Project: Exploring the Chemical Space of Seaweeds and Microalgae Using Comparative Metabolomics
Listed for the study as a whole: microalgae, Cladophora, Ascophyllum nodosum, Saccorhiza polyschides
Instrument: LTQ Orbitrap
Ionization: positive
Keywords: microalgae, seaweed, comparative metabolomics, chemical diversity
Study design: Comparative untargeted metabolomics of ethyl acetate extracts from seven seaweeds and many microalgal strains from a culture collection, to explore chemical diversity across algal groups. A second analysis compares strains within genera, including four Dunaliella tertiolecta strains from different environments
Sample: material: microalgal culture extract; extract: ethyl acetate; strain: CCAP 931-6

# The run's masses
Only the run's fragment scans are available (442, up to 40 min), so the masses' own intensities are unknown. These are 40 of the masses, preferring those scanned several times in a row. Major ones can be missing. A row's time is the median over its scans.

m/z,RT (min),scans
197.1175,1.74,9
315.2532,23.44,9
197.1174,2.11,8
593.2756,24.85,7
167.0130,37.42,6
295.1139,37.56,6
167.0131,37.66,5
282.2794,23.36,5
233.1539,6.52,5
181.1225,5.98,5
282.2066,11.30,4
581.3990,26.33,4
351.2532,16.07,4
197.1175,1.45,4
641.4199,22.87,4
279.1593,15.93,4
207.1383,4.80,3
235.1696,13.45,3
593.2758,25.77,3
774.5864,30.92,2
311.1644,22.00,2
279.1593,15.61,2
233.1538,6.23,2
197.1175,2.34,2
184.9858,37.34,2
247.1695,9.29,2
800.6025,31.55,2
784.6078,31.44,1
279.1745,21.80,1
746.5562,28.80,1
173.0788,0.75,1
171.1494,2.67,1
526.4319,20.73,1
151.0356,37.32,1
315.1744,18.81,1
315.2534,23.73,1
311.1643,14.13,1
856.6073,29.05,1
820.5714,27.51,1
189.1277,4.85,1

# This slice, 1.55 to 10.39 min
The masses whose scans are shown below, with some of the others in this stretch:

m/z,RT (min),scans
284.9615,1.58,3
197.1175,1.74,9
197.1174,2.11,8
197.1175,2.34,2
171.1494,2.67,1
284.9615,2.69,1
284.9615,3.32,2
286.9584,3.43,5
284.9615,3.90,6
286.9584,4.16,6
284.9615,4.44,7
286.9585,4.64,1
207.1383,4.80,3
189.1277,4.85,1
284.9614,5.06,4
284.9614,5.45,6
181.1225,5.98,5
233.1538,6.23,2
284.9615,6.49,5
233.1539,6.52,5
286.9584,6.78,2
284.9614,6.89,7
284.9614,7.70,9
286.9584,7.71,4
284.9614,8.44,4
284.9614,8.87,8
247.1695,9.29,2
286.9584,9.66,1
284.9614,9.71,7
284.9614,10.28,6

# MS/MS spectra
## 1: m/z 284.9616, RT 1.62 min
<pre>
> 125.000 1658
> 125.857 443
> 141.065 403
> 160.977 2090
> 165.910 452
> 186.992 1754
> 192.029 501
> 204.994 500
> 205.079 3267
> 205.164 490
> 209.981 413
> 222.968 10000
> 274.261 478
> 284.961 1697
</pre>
Likely Tris(2-chloroethyl) phosphate, O=P(OCCCl)(OCCCl)OCCCl (C6H12Cl3O4P, [M+H]+). (p = 0.87). Likely class: Organic phosphoric acids and derivatives. This scan alone may not settle the call.
Ranked candidates for C6H12Cl3O4P [M+H]+:
Tris(2-chloroethyl) phosphate, O=P(OCCCl)(OCCCl)OCCCl: 87%
something else: 13%

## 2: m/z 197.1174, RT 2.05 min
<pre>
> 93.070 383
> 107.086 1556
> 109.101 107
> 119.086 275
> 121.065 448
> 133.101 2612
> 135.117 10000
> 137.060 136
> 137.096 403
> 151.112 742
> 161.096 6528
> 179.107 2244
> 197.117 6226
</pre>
Level 2: Loliolide | C11H16O3 | [M+H]+ | CC1(C)CC(O)CC2(C)OC(=O)C=C12. Compound class: Benzofurans.
Fragment ions:
93.070 = C7H9+
107.086 = C8H11+
109.101 = C8H13+
119.086 = C9H11+
121.065 = C8H9O+
133.101 = C10H13+
135.117 = C10H15+
137.060 = C8H9O2+
137.096 = C9H13O+
151.112 = C10H15O+
161.096 = C11H13O+
179.107 = C11H15O2+
197.117 = C11H17O3+ precursor

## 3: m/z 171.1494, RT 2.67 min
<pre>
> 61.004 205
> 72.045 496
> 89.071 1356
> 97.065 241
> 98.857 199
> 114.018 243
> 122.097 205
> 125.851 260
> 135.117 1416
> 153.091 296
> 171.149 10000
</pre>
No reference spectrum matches. No formula scored well. By mass alone: 97.065 C6H9O+, 89.071 C3H9N2O+, 72.045 C3H6NO+.

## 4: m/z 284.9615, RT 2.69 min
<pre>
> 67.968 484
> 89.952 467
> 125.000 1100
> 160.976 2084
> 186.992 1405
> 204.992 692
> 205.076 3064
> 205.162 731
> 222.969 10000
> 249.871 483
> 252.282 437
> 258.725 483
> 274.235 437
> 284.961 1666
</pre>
Likely Tris(2-chloroethyl) phosphate, O=P(OCCCl)(OCCCl)OCCCl (C6H12Cl3O4P, [M+H]+). (p = 0.87). Likely class: Organic phosphoric acids and derivatives. This scan alone may not settle the call.
Ranked candidates for C6H12Cl3O4P [M+H]+:
Tris(2-chloroethyl) phosphate, O=P(OCCCl)(OCCCl)OCCCl: 87%
something else: 13%

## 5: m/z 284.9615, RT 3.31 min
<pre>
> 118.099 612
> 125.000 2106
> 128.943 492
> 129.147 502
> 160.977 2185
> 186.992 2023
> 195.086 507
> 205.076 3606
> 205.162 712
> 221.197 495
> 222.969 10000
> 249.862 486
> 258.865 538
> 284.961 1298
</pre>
Tentatively Tris(2-chloroethyl) phosphate, O=P(OCCCl)(OCCCl)OCCCl (C6H12Cl3O4P, [M+H]+). This scan alone may not settle the call. (p = 0.54).
Ranked candidates for C6H12Cl3O4P [M+H]+:
Tris(2-chloroethyl) phosphate, O=P(OCCCl)(OCCCl)OCCCl: 54%
something else: 46%

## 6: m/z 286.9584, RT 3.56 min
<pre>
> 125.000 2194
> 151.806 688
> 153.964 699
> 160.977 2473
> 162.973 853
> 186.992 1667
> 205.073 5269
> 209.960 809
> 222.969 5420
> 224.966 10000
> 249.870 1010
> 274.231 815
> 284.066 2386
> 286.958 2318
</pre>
Best ion formula, uncertain: C6H13Cl3O4P+. The selected precursor is its M+2 isotope peak.

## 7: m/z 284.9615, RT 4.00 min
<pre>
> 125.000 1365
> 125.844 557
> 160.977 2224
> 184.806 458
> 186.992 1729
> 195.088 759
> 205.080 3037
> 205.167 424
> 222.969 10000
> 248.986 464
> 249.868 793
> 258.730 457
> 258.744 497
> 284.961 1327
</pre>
Tentatively Tris(2-chloroethyl) phosphate, O=P(OCCCl)(OCCCl)OCCCl (C6H12Cl3O4P, [M+H]+). This scan alone may not settle the call. (p = 0.54).
Ranked candidates for C6H12Cl3O4P [M+H]+:
Tris(2-chloroethyl) phosphate, O=P(OCCCl)(OCCCl)OCCCl: 54%
something else: 46%

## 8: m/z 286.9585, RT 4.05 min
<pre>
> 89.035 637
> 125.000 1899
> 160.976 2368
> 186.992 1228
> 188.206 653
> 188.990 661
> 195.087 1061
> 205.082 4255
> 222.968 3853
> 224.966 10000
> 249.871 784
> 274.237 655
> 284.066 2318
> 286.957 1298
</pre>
Best ion formula, uncertain: C6H13Cl3O4P+. The selected precursor is its M+2 isotope peak.

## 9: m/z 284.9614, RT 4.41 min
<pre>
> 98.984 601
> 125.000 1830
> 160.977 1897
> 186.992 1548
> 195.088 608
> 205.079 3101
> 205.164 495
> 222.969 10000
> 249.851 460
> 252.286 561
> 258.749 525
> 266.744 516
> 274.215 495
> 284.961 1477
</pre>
Likely Tris(2-chloroethyl) phosphate, O=P(OCCCl)(OCCCl)OCCCl (C6H12Cl3O4P, [M+H]+). (p = 0.87). Likely class: Organic phosphoric acids and derivatives. This scan alone may not settle the call.
Ranked candidates for C6H12Cl3O4P [M+H]+:
Tris(2-chloroethyl) phosphate, O=P(OCCCl)(OCCCl)OCCCl: 87%
something else: 13%

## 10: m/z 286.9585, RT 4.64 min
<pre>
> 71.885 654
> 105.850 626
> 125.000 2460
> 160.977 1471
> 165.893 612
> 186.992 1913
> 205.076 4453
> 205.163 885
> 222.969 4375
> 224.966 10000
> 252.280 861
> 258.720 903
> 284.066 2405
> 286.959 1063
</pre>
Best ion formula, uncertain: C6H13Cl3O4P+. The selected precursor is its M+2 isotope peak.

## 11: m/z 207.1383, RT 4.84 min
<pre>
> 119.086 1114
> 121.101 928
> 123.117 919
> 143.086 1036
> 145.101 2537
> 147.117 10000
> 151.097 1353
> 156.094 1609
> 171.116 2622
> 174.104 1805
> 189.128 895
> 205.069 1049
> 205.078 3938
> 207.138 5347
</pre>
Composition C13H19O2+; not identified further. (p = 0.96).
Fragment ions:
119.086 = C9H11+
121.101 = C9H13+
123.117 = C9H15+
143.086 = C11H11+
145.101 = C11H13+
147.117 = C11H15+
156.094 = C12H12+•
171.116 = C13H15+
174.104 = C12H14O+•
189.128 = C13H17O+
207.138 = C13H19O2+ precursor

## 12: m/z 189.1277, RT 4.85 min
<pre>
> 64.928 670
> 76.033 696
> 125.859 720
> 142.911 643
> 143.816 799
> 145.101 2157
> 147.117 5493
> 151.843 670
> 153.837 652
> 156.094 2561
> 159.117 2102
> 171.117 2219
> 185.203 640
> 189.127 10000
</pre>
Composition C13H17O+; not identified further. This scan alone may not settle the call. (p = 0.98).
Fragment ions:
145.101 = C11H13+
147.117 = C11H15+
156.094 = C12H12+•
159.117 = C12H15+
171.117 = C13H15+
189.127 = C13H17O+ precursor

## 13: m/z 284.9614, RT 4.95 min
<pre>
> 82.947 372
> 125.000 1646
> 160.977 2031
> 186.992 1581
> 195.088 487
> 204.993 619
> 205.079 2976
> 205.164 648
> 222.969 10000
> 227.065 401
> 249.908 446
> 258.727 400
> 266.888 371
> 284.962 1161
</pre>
Likely Tris(2-chloroethyl) phosphate, O=P(OCCCl)(OCCCl)OCCCl (C6H12Cl3O4P, [M+H]+). (p = 0.87). Likely class: Organic phosphoric acids and derivatives. This scan alone may not settle the call.
Ranked candidates for C6H12Cl3O4P [M+H]+:
Tris(2-chloroethyl) phosphate, O=P(OCCCl)(OCCCl)OCCCl: 87%
something else: 13%

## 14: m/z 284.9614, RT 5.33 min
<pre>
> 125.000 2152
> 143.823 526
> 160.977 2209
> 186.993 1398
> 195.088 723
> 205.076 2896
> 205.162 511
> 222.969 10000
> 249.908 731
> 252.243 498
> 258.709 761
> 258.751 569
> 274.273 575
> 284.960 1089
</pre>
Likely Tris(2-chloroethyl) phosphate, O=P(OCCCl)(OCCCl)OCCCl (C6H12Cl3O4P, [M+H]+). (p = 0.87). Likely class: Organic phosphoric acids and derivatives. This scan alone may not settle the call.
Ranked candidates for C6H12Cl3O4P [M+H]+:
Tris(2-chloroethyl) phosphate, O=P(OCCCl)(OCCCl)OCCCl: 87%
something else: 13%

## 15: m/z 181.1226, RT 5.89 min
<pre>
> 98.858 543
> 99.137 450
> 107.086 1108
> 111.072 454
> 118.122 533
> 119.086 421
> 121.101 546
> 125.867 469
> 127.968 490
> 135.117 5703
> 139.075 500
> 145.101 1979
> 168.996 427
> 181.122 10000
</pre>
Tentatively Dihydroactinidiolide, CC1(C)CCCC2(C)OC(=O)C=C12 (C11H16O2, [M+H]+). (p = 0.50).
Ranked candidates for C11H16O2 [M+H]+:
Dihydroactinidiolide, CC1(C)CCCC2(C)OC(=O)C=C12: 50%
3,4-dimethyl-1-oxaspiro[4.5]dec-3-en-2-one, CC1=C(C)C2(CCCCC2)OC1=O: 12%
3,6,6-trimethyl-4,5,7,7a-tetrahydro-1-benzofuran-2-one, CC1=C2CCC(C)(C)CC2OC1=O: 9%
something else: 29%
Fragment ions:
107.086 = C8H11+
119.086 = C9H11+
121.101 = C9H13+
135.117 = C10H15+
139.075 = C8H11O2+
145.101 = C11H13+
181.122 = C11H17O2+ precursor

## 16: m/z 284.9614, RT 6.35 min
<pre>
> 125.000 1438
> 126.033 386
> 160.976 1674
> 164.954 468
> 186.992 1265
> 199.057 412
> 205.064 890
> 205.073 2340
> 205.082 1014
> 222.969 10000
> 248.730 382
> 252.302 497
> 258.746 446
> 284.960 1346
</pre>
Likely Tris(2-chloroethyl) phosphate, O=P(OCCCl)(OCCCl)OCCCl (C6H12Cl3O4P, [M+H]+). This scan alone may not settle the call. (p = 0.84).
Ranked candidates for C6H12Cl3O4P [M+H]+:
Tris(2-chloroethyl) phosphate, O=P(OCCCl)(OCCCl)OCCCl: 84%
something else: 16%

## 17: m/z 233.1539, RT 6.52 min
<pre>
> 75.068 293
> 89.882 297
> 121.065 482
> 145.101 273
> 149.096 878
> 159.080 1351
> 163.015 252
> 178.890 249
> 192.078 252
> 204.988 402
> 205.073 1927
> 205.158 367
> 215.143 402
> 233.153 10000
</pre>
Best ion formula, uncertain: C15H21O2+.

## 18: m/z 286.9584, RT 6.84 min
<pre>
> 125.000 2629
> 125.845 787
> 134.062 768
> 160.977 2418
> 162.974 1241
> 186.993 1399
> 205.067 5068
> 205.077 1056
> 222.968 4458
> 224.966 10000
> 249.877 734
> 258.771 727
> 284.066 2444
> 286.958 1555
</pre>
Best ion formula, uncertain: C6H13Cl3O4P+. The selected precursor is its M+2 isotope peak.

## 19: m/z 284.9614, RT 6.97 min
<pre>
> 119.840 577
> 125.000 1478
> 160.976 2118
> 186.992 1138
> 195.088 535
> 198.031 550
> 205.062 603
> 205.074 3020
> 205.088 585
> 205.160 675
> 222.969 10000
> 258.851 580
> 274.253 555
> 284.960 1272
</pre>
Tentatively Tris(2-chloroethyl) phosphate, O=P(OCCCl)(OCCCl)OCCCl (C6H12Cl3O4P, [M+H]+). (p = 0.65). Likely class: Organic phosphoric acids and derivatives. This scan alone may not settle the call.
Ranked candidates for C6H12Cl3O4P [M+H]+:
Tris(2-chloroethyl) phosphate, O=P(OCCCl)(OCCCl)OCCCl: 65%
2-[bis(2-chloroethoxy)phosphoryl]ethyl hypochlorite, O=P(CCOCl)(OCCCl)OCCCl: 3%
something else: 32%

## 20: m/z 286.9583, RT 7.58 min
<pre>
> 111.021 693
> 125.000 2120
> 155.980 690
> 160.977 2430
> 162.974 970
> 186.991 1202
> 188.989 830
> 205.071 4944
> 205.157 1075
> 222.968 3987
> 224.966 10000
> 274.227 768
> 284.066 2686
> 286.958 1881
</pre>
Best ion formula, uncertain: C6H13Cl3O4P+. The selected precursor is its M+2 isotope peak.

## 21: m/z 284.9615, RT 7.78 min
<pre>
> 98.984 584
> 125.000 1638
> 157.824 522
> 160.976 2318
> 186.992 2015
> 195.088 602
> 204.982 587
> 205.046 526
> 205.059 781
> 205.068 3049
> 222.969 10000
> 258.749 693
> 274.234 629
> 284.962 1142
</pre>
Likely Tris(2-chloroethyl) phosphate, O=P(OCCCl)(OCCCl)OCCCl (C6H12Cl3O4P, [M+H]+). This scan alone may not settle the call. (p = 0.84).
Ranked candidates for C6H12Cl3O4P [M+H]+:
Tris(2-chloroethyl) phosphate, O=P(OCCCl)(OCCCl)OCCCl: 84%
something else: 16%

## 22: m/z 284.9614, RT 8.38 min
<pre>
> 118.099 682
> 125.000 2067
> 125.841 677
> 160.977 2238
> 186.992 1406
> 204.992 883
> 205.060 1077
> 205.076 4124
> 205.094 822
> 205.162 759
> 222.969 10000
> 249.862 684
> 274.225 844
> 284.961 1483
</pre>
Likely Tris(2-chloroethyl) phosphate, O=P(OCCCl)(OCCCl)OCCCl (C6H12Cl3O4P, [M+H]+). (p = 0.87). Likely class: Organic phosphoric acids and derivatives. This scan alone may not settle the call.
Ranked candidates for C6H12Cl3O4P [M+H]+:
Tris(2-chloroethyl) phosphate, O=P(OCCCl)(OCCCl)OCCCl: 87%
something else: 13%

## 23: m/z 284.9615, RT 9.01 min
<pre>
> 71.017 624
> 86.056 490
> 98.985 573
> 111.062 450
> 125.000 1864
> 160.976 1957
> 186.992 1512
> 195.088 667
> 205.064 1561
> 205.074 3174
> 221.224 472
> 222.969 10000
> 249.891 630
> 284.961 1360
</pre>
Likely Tris(2-chloroethyl) phosphate, O=P(OCCCl)(OCCCl)OCCCl (C6H12Cl3O4P, [M+H]+). (p = 0.89). Likely class: Organic phosphoric acids and derivatives. This scan alone may not settle the call.
Ranked candidates for C6H12Cl3O4P [M+H]+:
Tris(2-chloroethyl) phosphate, O=P(OCCCl)(OCCCl)OCCCl: 89%
something else: 11%

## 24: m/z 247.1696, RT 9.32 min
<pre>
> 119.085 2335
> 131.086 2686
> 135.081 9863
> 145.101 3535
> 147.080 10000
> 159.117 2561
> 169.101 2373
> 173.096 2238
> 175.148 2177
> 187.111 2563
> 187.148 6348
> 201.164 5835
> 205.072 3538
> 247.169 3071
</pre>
Composition C16H23O2+; not identified further. (p = 1.00).
Fragment ions:
119.085 = C9H11+
131.086 = C10H11+
135.081 = C9H11O+
145.101 = C11H13+
147.080 = C10H11O+
159.117 = C12H15+
169.101 = C13H13+
173.096 = C12H13O+
175.148 = C13H19+
187.111 = C13H15O+
187.148 = C14H19+
201.164 = C15H21+
247.169 = C16H23O2+ precursor

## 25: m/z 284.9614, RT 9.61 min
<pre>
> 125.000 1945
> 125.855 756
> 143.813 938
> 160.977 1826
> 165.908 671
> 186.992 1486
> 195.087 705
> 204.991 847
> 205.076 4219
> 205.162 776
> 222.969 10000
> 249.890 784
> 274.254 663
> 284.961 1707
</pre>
Likely Tris(2-chloroethyl) phosphate, O=P(OCCCl)(OCCCl)OCCCl (C6H12Cl3O4P, [M+H]+). (p = 0.87). Likely class: Organic phosphoric acids and derivatives. This scan alone may not settle the call.
Ranked candidates for C6H12Cl3O4P [M+H]+:
Tris(2-chloroethyl) phosphate, O=P(OCCCl)(OCCCl)OCCCl: 87%
something else: 13%

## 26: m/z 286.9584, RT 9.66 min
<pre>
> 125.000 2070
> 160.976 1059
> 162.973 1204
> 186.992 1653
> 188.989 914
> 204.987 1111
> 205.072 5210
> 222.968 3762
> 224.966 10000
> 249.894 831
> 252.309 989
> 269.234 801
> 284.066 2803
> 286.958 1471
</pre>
Best ion formula, uncertain: C6H13Cl3O4P+. The selected precursor is its M+2 isotope peak.

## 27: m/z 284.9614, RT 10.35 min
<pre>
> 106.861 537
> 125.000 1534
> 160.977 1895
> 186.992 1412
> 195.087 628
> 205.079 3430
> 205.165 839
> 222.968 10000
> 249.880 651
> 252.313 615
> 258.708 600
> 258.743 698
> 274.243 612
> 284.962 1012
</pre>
Tentatively Tris(2-chloroethyl) phosphate, O=P(OCCCl)(OCCCl)OCCCl (C6H12Cl3O4P, [M+H]+). (p = 0.58). Likely class: Organic phosphoric acids and derivatives.
Ranked candidates for C6H12Cl3O4P [M+H]+:
Tris(2-chloroethyl) phosphate, O=P(OCCCl)(OCCCl)OCCCl: 58%
something else: 42%

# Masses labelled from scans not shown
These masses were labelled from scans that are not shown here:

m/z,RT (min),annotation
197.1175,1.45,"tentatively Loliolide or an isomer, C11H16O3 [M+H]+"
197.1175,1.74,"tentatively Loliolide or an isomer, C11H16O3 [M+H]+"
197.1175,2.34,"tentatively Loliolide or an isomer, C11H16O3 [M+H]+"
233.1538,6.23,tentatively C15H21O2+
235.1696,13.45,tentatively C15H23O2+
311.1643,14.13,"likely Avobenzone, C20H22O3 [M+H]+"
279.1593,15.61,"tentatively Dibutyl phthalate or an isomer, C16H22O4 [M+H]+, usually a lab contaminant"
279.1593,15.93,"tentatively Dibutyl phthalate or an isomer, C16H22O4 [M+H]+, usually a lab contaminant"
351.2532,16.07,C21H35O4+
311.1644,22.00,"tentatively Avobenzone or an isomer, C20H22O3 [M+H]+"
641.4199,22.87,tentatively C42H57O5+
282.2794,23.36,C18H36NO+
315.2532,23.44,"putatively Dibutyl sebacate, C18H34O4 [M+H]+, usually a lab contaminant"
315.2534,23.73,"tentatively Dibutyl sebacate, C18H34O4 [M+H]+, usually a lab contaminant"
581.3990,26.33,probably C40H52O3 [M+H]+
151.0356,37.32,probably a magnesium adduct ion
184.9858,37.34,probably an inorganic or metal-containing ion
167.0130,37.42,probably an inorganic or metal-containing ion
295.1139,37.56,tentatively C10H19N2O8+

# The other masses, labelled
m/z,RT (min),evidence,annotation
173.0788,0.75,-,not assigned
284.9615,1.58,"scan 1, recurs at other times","likely Tris(2-chloroethyl) phosphate, C6H12Cl3O4P [M+H]+, usually a lab contaminant (perhaps background, or a peak's tail)"
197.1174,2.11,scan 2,"putatively Loliolide, C11H16O3 [M+H]+"
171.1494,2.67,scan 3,not assigned
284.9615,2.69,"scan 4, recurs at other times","likely Tris(2-chloroethyl) phosphate, C6H12Cl3O4P [M+H]+, usually a lab contaminant (perhaps background, or a peak's tail)"
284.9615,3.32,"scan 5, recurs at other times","tentatively Tris(2-chloroethyl) phosphate, C6H12Cl3O4P [M+H]+, usually a lab contaminant (perhaps background, or a peak's tail)"
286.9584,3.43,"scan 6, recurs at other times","perhaps an isotope peak of C6H13Cl3O4P+ (perhaps background, or a peak's tail)"
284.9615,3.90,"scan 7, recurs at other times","tentatively Tris(2-chloroethyl) phosphate, C6H12Cl3O4P [M+H]+, usually a lab contaminant (perhaps background, or a peak's tail)"
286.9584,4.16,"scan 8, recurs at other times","perhaps an isotope peak of C6H13Cl3O4P+ (perhaps background, or a peak's tail)"
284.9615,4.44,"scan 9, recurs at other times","likely Tris(2-chloroethyl) phosphate, C6H12Cl3O4P [M+H]+, usually a lab contaminant (perhaps background, or a peak's tail)"
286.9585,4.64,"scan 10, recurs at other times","perhaps an isotope peak of C6H13Cl3O4P+ (perhaps background, or a peak's tail)"
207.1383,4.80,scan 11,C13H19O2+
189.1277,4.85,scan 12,probably C13H17O+
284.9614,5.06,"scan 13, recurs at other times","likely Tris(2-chloroethyl) phosphate, C6H12Cl3O4P [M+H]+, usually a lab contaminant (perhaps background, or a peak's tail)"
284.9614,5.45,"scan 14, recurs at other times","likely Tris(2-chloroethyl) phosphate, C6H12Cl3O4P [M+H]+, usually a lab contaminant (perhaps background, or a peak's tail)"
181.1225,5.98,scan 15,"tentatively Dihydroactinidiolide, C11H16O2 [M+H]+"
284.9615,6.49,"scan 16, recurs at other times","likely Tris(2-chloroethyl) phosphate, C6H12Cl3O4P [M+H]+, usually a lab contaminant (perhaps background, or a peak's tail)"
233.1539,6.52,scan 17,tentatively C15H21O2+
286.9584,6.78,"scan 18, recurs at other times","perhaps an isotope peak of C6H13Cl3O4P+ (perhaps background, or a peak's tail)"
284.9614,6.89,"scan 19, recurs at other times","tentatively Tris(2-chloroethyl) phosphate, C6H12Cl3O4P [M+H]+, usually a lab contaminant (perhaps background, or a peak's tail)"
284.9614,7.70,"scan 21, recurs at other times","likely Tris(2-chloroethyl) phosphate, C6H12Cl3O4P [M+H]+, usually a lab contaminant (perhaps background, or a peak's tail)"
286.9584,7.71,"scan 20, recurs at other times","perhaps an isotope peak of C6H13Cl3O4P+ (perhaps background, or a peak's tail)"
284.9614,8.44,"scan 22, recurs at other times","likely Tris(2-chloroethyl) phosphate, C6H12Cl3O4P [M+H]+, usually a lab contaminant (perhaps background, or a peak's tail)"
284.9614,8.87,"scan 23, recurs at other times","likely Tris(2-chloroethyl) phosphate, C6H12Cl3O4P [M+H]+, usually a lab contaminant (perhaps background, or a peak's tail)"
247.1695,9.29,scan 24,C16H23O2+
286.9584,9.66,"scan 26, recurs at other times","perhaps an isotope peak of C6H13Cl3O4P+ (perhaps background, or a peak's tail)"
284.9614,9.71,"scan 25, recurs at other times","likely Tris(2-chloroethyl) phosphate, C6H12Cl3O4P [M+H]+, usually a lab contaminant (perhaps background, or a peak's tail)"
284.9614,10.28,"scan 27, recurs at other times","tentatively Tris(2-chloroethyl) phosphate, C6H12Cl3O4P [M+H]+, usually a lab contaminant (perhaps background, or a peak's tail)"
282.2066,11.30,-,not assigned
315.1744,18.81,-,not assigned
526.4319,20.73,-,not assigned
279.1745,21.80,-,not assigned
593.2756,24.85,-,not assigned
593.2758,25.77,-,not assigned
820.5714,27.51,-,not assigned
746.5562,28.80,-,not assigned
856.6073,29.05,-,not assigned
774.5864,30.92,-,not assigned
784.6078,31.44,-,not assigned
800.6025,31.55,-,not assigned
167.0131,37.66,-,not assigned